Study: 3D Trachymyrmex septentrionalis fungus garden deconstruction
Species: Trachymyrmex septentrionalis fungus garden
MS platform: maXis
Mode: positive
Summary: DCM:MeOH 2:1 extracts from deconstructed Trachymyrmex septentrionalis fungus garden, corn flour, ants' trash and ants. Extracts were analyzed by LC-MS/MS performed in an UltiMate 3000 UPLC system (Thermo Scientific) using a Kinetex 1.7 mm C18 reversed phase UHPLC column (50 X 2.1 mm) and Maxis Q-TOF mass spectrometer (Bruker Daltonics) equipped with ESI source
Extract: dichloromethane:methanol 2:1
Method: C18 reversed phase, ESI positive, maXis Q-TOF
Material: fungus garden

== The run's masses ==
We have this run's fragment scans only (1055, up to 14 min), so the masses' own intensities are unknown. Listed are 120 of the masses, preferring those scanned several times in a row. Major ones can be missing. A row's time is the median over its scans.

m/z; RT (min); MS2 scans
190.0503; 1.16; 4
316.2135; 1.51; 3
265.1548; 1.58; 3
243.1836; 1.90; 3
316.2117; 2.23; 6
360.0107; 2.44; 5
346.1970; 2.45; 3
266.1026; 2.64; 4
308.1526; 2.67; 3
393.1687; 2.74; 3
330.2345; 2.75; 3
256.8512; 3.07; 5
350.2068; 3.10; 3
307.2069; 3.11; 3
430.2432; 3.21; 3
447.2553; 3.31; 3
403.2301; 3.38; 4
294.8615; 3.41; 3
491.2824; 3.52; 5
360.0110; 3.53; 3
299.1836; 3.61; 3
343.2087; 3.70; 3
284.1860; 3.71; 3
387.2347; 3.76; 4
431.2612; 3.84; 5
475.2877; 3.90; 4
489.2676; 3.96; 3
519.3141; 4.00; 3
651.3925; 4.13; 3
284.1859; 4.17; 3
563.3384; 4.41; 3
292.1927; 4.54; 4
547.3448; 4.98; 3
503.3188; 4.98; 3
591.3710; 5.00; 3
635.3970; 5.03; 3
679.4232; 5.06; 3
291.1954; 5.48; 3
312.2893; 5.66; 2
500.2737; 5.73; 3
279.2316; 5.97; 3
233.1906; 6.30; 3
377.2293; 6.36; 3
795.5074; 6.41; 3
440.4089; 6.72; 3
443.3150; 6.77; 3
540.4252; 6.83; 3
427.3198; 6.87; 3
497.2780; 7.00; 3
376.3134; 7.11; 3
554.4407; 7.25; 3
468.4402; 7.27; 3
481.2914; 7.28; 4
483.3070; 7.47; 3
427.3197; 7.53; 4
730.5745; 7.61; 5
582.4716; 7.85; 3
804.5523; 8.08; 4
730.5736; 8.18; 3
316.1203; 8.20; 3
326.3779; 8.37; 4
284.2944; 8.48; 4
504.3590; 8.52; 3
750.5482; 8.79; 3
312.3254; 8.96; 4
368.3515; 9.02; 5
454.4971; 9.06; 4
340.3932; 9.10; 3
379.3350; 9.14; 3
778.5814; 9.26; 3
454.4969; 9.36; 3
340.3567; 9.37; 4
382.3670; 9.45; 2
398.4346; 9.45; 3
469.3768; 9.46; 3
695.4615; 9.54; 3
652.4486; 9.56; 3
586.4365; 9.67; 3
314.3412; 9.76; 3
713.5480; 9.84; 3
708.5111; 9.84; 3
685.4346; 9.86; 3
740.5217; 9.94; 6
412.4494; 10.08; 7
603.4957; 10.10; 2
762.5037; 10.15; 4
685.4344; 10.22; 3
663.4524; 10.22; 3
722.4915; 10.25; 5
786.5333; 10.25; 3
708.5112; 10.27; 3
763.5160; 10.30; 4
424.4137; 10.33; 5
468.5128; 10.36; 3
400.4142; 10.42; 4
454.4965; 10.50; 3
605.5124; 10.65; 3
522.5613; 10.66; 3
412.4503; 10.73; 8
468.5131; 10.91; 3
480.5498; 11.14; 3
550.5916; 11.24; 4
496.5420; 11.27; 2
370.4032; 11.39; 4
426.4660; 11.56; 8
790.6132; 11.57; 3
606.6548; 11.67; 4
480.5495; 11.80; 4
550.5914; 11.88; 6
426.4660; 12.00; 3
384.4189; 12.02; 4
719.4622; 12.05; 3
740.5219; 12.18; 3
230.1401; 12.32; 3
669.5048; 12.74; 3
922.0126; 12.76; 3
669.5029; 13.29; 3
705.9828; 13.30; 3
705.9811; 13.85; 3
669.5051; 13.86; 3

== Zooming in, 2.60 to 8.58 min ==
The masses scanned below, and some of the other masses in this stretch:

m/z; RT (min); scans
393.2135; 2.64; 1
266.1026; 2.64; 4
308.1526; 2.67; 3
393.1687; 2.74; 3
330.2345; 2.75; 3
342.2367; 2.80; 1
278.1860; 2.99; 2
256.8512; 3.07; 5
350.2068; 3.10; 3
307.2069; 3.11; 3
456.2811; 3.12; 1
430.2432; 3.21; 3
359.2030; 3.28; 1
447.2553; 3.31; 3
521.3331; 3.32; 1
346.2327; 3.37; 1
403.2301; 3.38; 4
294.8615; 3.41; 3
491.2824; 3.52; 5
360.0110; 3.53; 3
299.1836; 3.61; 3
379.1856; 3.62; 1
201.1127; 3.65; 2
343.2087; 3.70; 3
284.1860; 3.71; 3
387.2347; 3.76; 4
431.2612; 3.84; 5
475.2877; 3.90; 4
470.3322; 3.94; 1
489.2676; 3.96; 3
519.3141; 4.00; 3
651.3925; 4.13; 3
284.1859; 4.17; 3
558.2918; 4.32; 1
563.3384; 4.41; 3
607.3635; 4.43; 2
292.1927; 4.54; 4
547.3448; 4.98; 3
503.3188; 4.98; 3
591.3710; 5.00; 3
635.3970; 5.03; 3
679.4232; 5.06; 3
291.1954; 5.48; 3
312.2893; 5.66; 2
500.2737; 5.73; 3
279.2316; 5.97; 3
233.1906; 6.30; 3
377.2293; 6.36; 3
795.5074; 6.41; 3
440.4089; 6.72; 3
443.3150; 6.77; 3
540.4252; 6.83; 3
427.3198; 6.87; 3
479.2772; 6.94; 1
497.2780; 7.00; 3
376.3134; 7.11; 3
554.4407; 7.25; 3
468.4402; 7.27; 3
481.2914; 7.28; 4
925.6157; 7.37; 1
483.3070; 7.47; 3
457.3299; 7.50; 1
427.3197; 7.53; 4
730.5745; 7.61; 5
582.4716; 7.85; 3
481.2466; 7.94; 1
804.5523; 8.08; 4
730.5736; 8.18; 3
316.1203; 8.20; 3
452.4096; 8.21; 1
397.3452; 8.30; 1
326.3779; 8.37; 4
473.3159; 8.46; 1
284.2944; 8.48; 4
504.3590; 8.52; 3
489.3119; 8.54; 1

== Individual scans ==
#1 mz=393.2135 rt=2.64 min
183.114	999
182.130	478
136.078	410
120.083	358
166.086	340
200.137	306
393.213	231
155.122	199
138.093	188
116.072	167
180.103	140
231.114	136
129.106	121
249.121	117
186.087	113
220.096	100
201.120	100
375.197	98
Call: C19H29N4O5+; most likely C19H28N4O5 as [M+H]+. No structure assigned.
Peak formulas, by exact mass: m/z 116.072 C5H10NO2+; m/z 138.093 C8H12NO+; m/z 180.103 C10H14NO2+; m/z 182.130 C9H16N3O+; m/z 183.114 C9H15N2O2+; m/z 186.087 C7H12N3O3+; m/z 220.096 C10H12N4O2+•; m/z 231.114 C13H15N2O2+; m/z 249.121 C8H17N4O5+; m/z 393.213 C19H29N4O5+ precursor
Ranked candidates for C19H28N4O5 [M+H]+: Gln-Val-Phe, CC(C)C(NC(=O)C(N)CCC(N)=O)C(=O)NC(Cc1ccccc1)C(=O)O 0.15; Phe-Gln-Val, CC(C)C(NC(=O)C(CCC(N)=O)NC(=O)C(N)Cc1ccccc1)C(=O)O 0.04; something else 0.81

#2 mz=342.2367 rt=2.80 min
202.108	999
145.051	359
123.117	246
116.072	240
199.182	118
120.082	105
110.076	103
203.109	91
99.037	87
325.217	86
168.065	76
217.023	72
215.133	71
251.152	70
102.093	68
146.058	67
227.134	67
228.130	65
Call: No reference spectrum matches. Formula: undetermined. Small ions: 123.117 C9H15+, 120.082 C8H10N+, 116.072 C5H10NO2+.

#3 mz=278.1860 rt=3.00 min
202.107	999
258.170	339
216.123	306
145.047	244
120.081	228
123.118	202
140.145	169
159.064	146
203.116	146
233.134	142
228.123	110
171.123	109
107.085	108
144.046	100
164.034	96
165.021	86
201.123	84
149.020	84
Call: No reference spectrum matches. Formula: undetermined. Small ions: 123.118 C9H15+, 120.081 C8H10N+, 107.085 C8H11+.

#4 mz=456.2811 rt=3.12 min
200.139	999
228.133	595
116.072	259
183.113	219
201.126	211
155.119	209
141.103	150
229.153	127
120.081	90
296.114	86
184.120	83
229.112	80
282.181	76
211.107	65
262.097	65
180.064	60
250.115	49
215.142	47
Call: Tentative composition C21H38N5O6+.
Peak formulas, by exact mass: m/z 116.072 C5H10NO2+; m/z 120.081 C8H10N+; m/z 141.103 C7H13N2O+; m/z 155.119 C8H15N2O+; m/z 183.113 C9H15N2O2+; m/z 184.120 C7H14N5O+; m/z 200.139 C9H18N3O2+; m/z 201.126 C12H15N3+•; m/z 250.115 C7H16N5O5+; m/z 282.181 C14H24N3O3+; m/z 296.114 C14H18NO6+

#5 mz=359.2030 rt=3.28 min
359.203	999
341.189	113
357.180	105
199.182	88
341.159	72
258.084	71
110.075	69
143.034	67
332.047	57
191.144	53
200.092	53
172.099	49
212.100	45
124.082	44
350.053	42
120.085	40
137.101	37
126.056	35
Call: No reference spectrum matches. Formula: undetermined. Small ions: 126.056 C6H8NO2+.

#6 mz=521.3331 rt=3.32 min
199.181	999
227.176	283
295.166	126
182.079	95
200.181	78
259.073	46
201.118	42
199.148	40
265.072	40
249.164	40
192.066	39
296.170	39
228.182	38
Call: C27H45N4O6+; most likely C27H44N4O6 as [M+H]+. No structure assigned.
Peak formulas, by exact mass: m/z 199.148 C15H19+; m/z 199.181 C11H23N2O+; m/z 227.176 C12H23N2O2+; m/z 259.073 C13H11N2O4+; m/z 295.166 C15H23N2O4+

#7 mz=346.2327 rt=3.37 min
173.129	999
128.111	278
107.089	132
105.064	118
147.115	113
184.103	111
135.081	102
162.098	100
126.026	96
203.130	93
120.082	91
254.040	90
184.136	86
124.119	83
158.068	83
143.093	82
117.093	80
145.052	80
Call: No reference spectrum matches. Formula: undetermined.

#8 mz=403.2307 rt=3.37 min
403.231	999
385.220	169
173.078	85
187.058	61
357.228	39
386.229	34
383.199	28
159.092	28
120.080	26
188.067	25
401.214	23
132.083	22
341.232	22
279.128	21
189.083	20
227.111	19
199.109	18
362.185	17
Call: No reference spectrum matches. Tentative formulas, best first: C19H32N4NaO4+, score 0.08. Precursor loses H2O to 385.220, CH2O2 to 357.228. Small ions: 159.092 C10H11N2+.

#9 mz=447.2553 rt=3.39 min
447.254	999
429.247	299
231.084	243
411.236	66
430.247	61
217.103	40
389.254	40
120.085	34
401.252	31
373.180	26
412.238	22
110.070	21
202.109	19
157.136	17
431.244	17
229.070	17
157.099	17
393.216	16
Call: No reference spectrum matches. Formula: undetermined. Precursor loses H2O to 429.247, 2 H2O to 411.236, CH2O2 to 401.252.

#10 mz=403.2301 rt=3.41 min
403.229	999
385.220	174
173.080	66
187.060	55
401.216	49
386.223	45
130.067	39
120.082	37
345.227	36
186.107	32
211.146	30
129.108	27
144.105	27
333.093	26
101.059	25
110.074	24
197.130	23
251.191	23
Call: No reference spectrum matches. Formula: undetermined. Precursor loses H2O to 385.220. Small ions: 120.082 C8H10N+.

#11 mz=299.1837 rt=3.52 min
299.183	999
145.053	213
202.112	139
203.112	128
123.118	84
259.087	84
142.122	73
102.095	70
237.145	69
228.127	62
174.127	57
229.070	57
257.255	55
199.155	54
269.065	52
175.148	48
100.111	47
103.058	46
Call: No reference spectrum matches. Formula: undetermined. Small ions: 123.118 C9H15+.

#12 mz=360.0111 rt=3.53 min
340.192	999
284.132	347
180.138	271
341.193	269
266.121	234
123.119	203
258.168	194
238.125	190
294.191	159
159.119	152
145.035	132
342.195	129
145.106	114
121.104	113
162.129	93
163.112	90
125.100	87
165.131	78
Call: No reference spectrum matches. Formula: undetermined.

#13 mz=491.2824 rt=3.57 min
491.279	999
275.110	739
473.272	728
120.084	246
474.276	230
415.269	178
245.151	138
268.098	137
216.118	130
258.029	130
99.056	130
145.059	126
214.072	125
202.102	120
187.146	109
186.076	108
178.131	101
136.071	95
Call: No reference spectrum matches. Formula: undetermined. Precursor loses H2O to 473.272. Small ions: 99.056 C4H7N2O+.

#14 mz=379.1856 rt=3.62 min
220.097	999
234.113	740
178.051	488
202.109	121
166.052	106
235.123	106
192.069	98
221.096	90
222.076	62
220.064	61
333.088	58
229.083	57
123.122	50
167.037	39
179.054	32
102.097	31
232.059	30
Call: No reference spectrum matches. Tentative formulas, best first: C19H27N2O6+, score 0.23.

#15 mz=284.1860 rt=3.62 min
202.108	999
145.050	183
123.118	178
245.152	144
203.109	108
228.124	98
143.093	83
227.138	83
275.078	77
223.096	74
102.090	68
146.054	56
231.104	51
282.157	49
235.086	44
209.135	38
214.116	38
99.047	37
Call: Tentative composition C15H26NO4+.
Peak formulas, by exact mass: m/z 123.118 C9H15+; m/z 145.050 C6H9O4+; m/z 202.108 C9H16NO4+ loss of C6H10; m/z 228.124 C11H18NO4+ loss of C4H8

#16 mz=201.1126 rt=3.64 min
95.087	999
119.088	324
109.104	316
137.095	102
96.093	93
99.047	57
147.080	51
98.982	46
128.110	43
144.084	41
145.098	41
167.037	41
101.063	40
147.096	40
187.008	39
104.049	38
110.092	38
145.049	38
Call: Tentative composition C10H17O4+. This scan alone may not settle the call. Some main peaks are unassigned, so the spectrum may be mixed.

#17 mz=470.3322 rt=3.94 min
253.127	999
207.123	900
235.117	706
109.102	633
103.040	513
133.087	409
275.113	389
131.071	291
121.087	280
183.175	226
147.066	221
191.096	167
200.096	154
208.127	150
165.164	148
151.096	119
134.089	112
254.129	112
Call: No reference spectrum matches. Formula: undetermined. Small ions: 165.164 C12H21+, 133.087 C6H13O3+, 121.087 C5H13O3+, 109.102 C8H13+.

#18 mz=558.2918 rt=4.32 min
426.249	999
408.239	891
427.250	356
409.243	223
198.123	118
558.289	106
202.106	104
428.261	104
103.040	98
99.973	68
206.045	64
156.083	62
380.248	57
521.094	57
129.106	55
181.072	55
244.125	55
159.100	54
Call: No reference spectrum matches. Formula: undetermined. Precursor loses C5H8O4 to 426.249. Small ions: 103.040 C4H7O3+.

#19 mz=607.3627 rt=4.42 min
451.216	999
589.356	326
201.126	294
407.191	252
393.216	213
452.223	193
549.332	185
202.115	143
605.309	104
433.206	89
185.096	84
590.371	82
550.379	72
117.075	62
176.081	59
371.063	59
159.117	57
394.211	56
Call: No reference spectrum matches. Formula: undetermined. Precursor loses H2O to 589.356. Small ions: 159.117 C12H15+.

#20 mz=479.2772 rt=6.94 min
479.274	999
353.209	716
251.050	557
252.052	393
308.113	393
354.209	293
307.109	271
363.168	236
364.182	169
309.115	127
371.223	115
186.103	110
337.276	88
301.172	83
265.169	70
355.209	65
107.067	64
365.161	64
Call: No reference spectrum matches. Formula: undetermined.

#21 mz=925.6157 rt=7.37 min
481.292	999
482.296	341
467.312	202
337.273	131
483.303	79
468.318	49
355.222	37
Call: Tentative composition C56H86NaO9+. Another ion of the same compound would help confirm this.
Peak formulas, by exact mass: m/z 467.312 C28H44NaO4+

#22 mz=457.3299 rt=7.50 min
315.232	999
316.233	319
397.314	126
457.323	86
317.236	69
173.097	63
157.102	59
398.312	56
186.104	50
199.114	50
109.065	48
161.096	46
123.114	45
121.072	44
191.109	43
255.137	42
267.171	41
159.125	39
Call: Tentative composition C29H45O4+.
Peak formulas, by exact mass: m/z 109.065 C7H9O+; m/z 157.102 C12H13+; m/z 161.096 C11H13O+; m/z 173.097 C12H13O+; m/z 255.137 C17H19O2+; m/z 315.232 C21H31O2+; m/z 397.314 C27H41O2+ loss of C2H4O2
Ranked candidates for C29H44O4 [M+H]+: Callystatin A, CCC(C=CC1CC=CC(=O)O1)=CC(C)CC=CC(C)=CC(C)C(=O)C(C)C(O)C(C)CC 0.24; C=C1CCC2(OC1)OC1CC3C4CCC5CC(OC(C)=O)CCC5(C)C4CCC3(C)C1C2C 0.04; Diosgenin acetate, CC(=O)OC1CCC2(C)C(=CCC3C2CCC2(C)C3CC3OC4(CCC(C)CO4)C(C)C32)C1 0.04; something else 0.68

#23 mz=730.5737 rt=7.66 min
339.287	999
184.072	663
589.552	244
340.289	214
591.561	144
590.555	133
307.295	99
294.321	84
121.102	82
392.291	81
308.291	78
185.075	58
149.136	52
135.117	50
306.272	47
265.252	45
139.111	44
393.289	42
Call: Composition C41H81NO7P+; not identified further. This scan alone may not settle the call.

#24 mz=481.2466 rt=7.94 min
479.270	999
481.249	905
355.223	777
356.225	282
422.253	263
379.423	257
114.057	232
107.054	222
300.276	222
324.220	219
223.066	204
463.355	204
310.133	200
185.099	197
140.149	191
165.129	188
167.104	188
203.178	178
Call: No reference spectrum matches. Formula: undetermined. Small ions: 165.129 C11H17O+.

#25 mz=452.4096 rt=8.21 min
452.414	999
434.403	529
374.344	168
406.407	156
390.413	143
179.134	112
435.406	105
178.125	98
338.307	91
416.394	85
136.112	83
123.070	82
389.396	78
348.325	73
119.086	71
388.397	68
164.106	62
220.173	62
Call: C28H54NO3+; most likely C28H53NO3 as [M+H]+. No structure assigned.
Peak formulas, by exact mass: m/z 119.086 C9H11+; m/z 136.112 C9H14N+; m/z 338.307 C21H40NO2+; m/z 374.344 C25H44NO+; m/z 388.397 C27H50N+ loss of CH2O2 + H2O; m/z 390.413 C27H52N+ loss of CH2O3; m/z 406.407 C27H52NO+ loss of CH2O2; m/z 434.403 C28H52NO2+ loss of H2O; m/z 452.414 C28H54NO3+ precursor

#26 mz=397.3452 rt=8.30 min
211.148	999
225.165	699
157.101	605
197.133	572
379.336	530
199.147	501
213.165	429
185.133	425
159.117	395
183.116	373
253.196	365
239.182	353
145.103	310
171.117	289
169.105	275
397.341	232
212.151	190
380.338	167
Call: Composition C28H45O+; not identified further. Likely class: Steroids and steroid derivatives.
Peak formulas, by exact mass: m/z 157.101 C12H13+; m/z 159.117 C12H15+; m/z 171.117 C13H15+; m/z 183.116 C14H15+; m/z 185.133 C14H17+; m/z 197.133 C15H17+; m/z 211.148 C16H19+; m/z 213.165 C16H21+; m/z 225.165 C17H21+; m/z 253.196 C19H25+; m/z 379.336 C28H43+ loss of H2O

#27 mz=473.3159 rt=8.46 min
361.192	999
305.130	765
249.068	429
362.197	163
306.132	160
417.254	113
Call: C29H46O3P+; most likely C29H45O3P as [M+H]+. No structure assigned. Likely class: Benzene and substituted derivatives.
Peak formulas, by exact mass: m/z 249.068 C13H14O3P+; m/z 305.130 C17H22O3P+; m/z 361.192 C21H30O3P+
Ranked candidates for C29H45O3P [M+H]+: CC(C)(C)c1ccc(OP(C)(=O)Oc2ccc(C(C)(C)C)cc2C(C)(C)C)c(C(C)(C)C)c1 0.25; bis(2,4-ditert-butylphenyl) methyl phosphite, COP(Oc1ccc(C(C)(C)C)cc1C(C)(C)C)Oc1ccc(C(C)(C)C)cc1C(C)(C)C 0.14; Cc1cc(C(C)(C)C)c(OP(O)Oc2ccc(C(C)(C)C)cc2C(C)(C)C)c(C(C)(C)C)c1 0.11; something else 0.50

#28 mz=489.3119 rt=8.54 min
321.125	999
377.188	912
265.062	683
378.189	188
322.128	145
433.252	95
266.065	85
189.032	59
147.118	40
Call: C29H46O4P+; most likely C29H45O4P as [M+H]+. No structure assigned. Likely class: Organic phosphoric acids and derivatives.
Peak formulas, by exact mass: m/z 147.118 C11H15+; m/z 189.032 C7H10O4P+; m/z 265.062 C13H14O4P+; m/z 321.125 C17H22O4P+; m/z 377.188 C21H30O4P+; m/z 433.252 C25H38O4P+ loss of C4H8

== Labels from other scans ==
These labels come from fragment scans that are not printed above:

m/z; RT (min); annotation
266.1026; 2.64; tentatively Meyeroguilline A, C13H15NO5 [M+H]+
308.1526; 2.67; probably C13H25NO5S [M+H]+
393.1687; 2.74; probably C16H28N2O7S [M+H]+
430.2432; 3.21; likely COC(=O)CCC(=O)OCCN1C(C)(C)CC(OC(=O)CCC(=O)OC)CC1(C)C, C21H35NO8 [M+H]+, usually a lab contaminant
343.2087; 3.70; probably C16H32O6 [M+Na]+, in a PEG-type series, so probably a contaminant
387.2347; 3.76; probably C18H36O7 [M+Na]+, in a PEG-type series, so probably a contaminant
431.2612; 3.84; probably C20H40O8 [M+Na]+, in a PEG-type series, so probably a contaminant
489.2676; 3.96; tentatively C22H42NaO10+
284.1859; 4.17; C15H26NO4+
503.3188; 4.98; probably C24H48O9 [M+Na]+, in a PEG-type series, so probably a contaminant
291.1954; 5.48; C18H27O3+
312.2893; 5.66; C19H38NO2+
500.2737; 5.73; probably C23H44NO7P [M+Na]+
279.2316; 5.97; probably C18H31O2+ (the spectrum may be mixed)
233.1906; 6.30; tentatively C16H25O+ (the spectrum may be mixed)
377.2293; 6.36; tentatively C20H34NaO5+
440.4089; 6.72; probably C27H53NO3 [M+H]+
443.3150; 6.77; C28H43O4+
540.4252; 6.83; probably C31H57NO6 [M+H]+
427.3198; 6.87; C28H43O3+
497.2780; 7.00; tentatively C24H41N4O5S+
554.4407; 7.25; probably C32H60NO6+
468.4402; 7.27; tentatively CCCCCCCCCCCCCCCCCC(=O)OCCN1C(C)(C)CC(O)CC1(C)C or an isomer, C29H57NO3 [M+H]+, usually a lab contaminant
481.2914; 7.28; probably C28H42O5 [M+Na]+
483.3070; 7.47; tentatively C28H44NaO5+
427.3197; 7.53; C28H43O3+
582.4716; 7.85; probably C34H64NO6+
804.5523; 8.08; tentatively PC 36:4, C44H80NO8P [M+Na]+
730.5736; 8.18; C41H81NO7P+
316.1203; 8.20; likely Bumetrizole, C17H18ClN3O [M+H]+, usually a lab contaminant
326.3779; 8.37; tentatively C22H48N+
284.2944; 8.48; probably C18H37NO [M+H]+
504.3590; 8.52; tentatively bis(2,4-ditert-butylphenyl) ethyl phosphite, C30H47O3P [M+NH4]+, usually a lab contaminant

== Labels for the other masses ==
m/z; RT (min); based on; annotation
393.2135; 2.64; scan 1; probably C19H28N4O5 [M+H]+
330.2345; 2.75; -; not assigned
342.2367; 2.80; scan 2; not assigned
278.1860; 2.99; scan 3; not assigned
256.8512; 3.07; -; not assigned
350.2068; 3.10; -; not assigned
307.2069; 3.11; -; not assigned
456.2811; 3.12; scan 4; tentatively C21H38N5O6+
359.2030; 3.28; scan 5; not assigned
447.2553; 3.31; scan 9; not assigned
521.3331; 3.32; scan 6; probably C27H44N4O6 [M+H]+
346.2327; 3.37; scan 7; not assigned
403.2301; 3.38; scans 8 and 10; not assigned
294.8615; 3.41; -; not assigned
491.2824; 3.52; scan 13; not assigned
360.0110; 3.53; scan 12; not assigned
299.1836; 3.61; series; likely an ethoxylated polymer, one of a series with steps of C2H4O
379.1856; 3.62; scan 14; not assigned
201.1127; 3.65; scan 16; tentatively C10H17O4+ (the spectrum may be mixed)
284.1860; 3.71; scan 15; tentatively C15H26NO4+
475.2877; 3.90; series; likely an ethoxylated polymer, one of a series with steps of C2H4O
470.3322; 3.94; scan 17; not assigned
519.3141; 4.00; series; likely an ethoxylated polymer, one of a series with steps of C2H4O
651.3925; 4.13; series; likely an ethoxylated polymer, one of a series with steps of C2H4O
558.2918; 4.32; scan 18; not assigned
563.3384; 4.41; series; likely an ethoxylated polymer, one of a series with steps of C2H4O
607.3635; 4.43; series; likely an ethoxylated polymer, one of a series with steps of C2H4O
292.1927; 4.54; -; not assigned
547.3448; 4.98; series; likely an ethoxylated polymer, one of a series with steps of C2H4O
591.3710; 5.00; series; likely an ethoxylated polymer, one of a series with steps of C2H4O
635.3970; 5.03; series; likely an ethoxylated polymer, one of a series with steps of C2H4O
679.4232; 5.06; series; likely an ethoxylated polymer, one of a series with steps of C2H4O
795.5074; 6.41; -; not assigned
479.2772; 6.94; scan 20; not assigned
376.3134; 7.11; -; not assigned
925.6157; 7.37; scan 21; tentatively C56H86NaO9+
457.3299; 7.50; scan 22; tentatively C29H45O4+
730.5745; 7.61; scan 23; probably C41H81NO7P+
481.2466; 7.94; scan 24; not assigned
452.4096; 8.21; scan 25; probably C28H53NO3 [M+H]+
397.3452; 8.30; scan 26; C28H45O+
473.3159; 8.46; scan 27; probably C29H45O3P [M+H]+
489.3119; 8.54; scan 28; probably C29H45O4P [M+H]+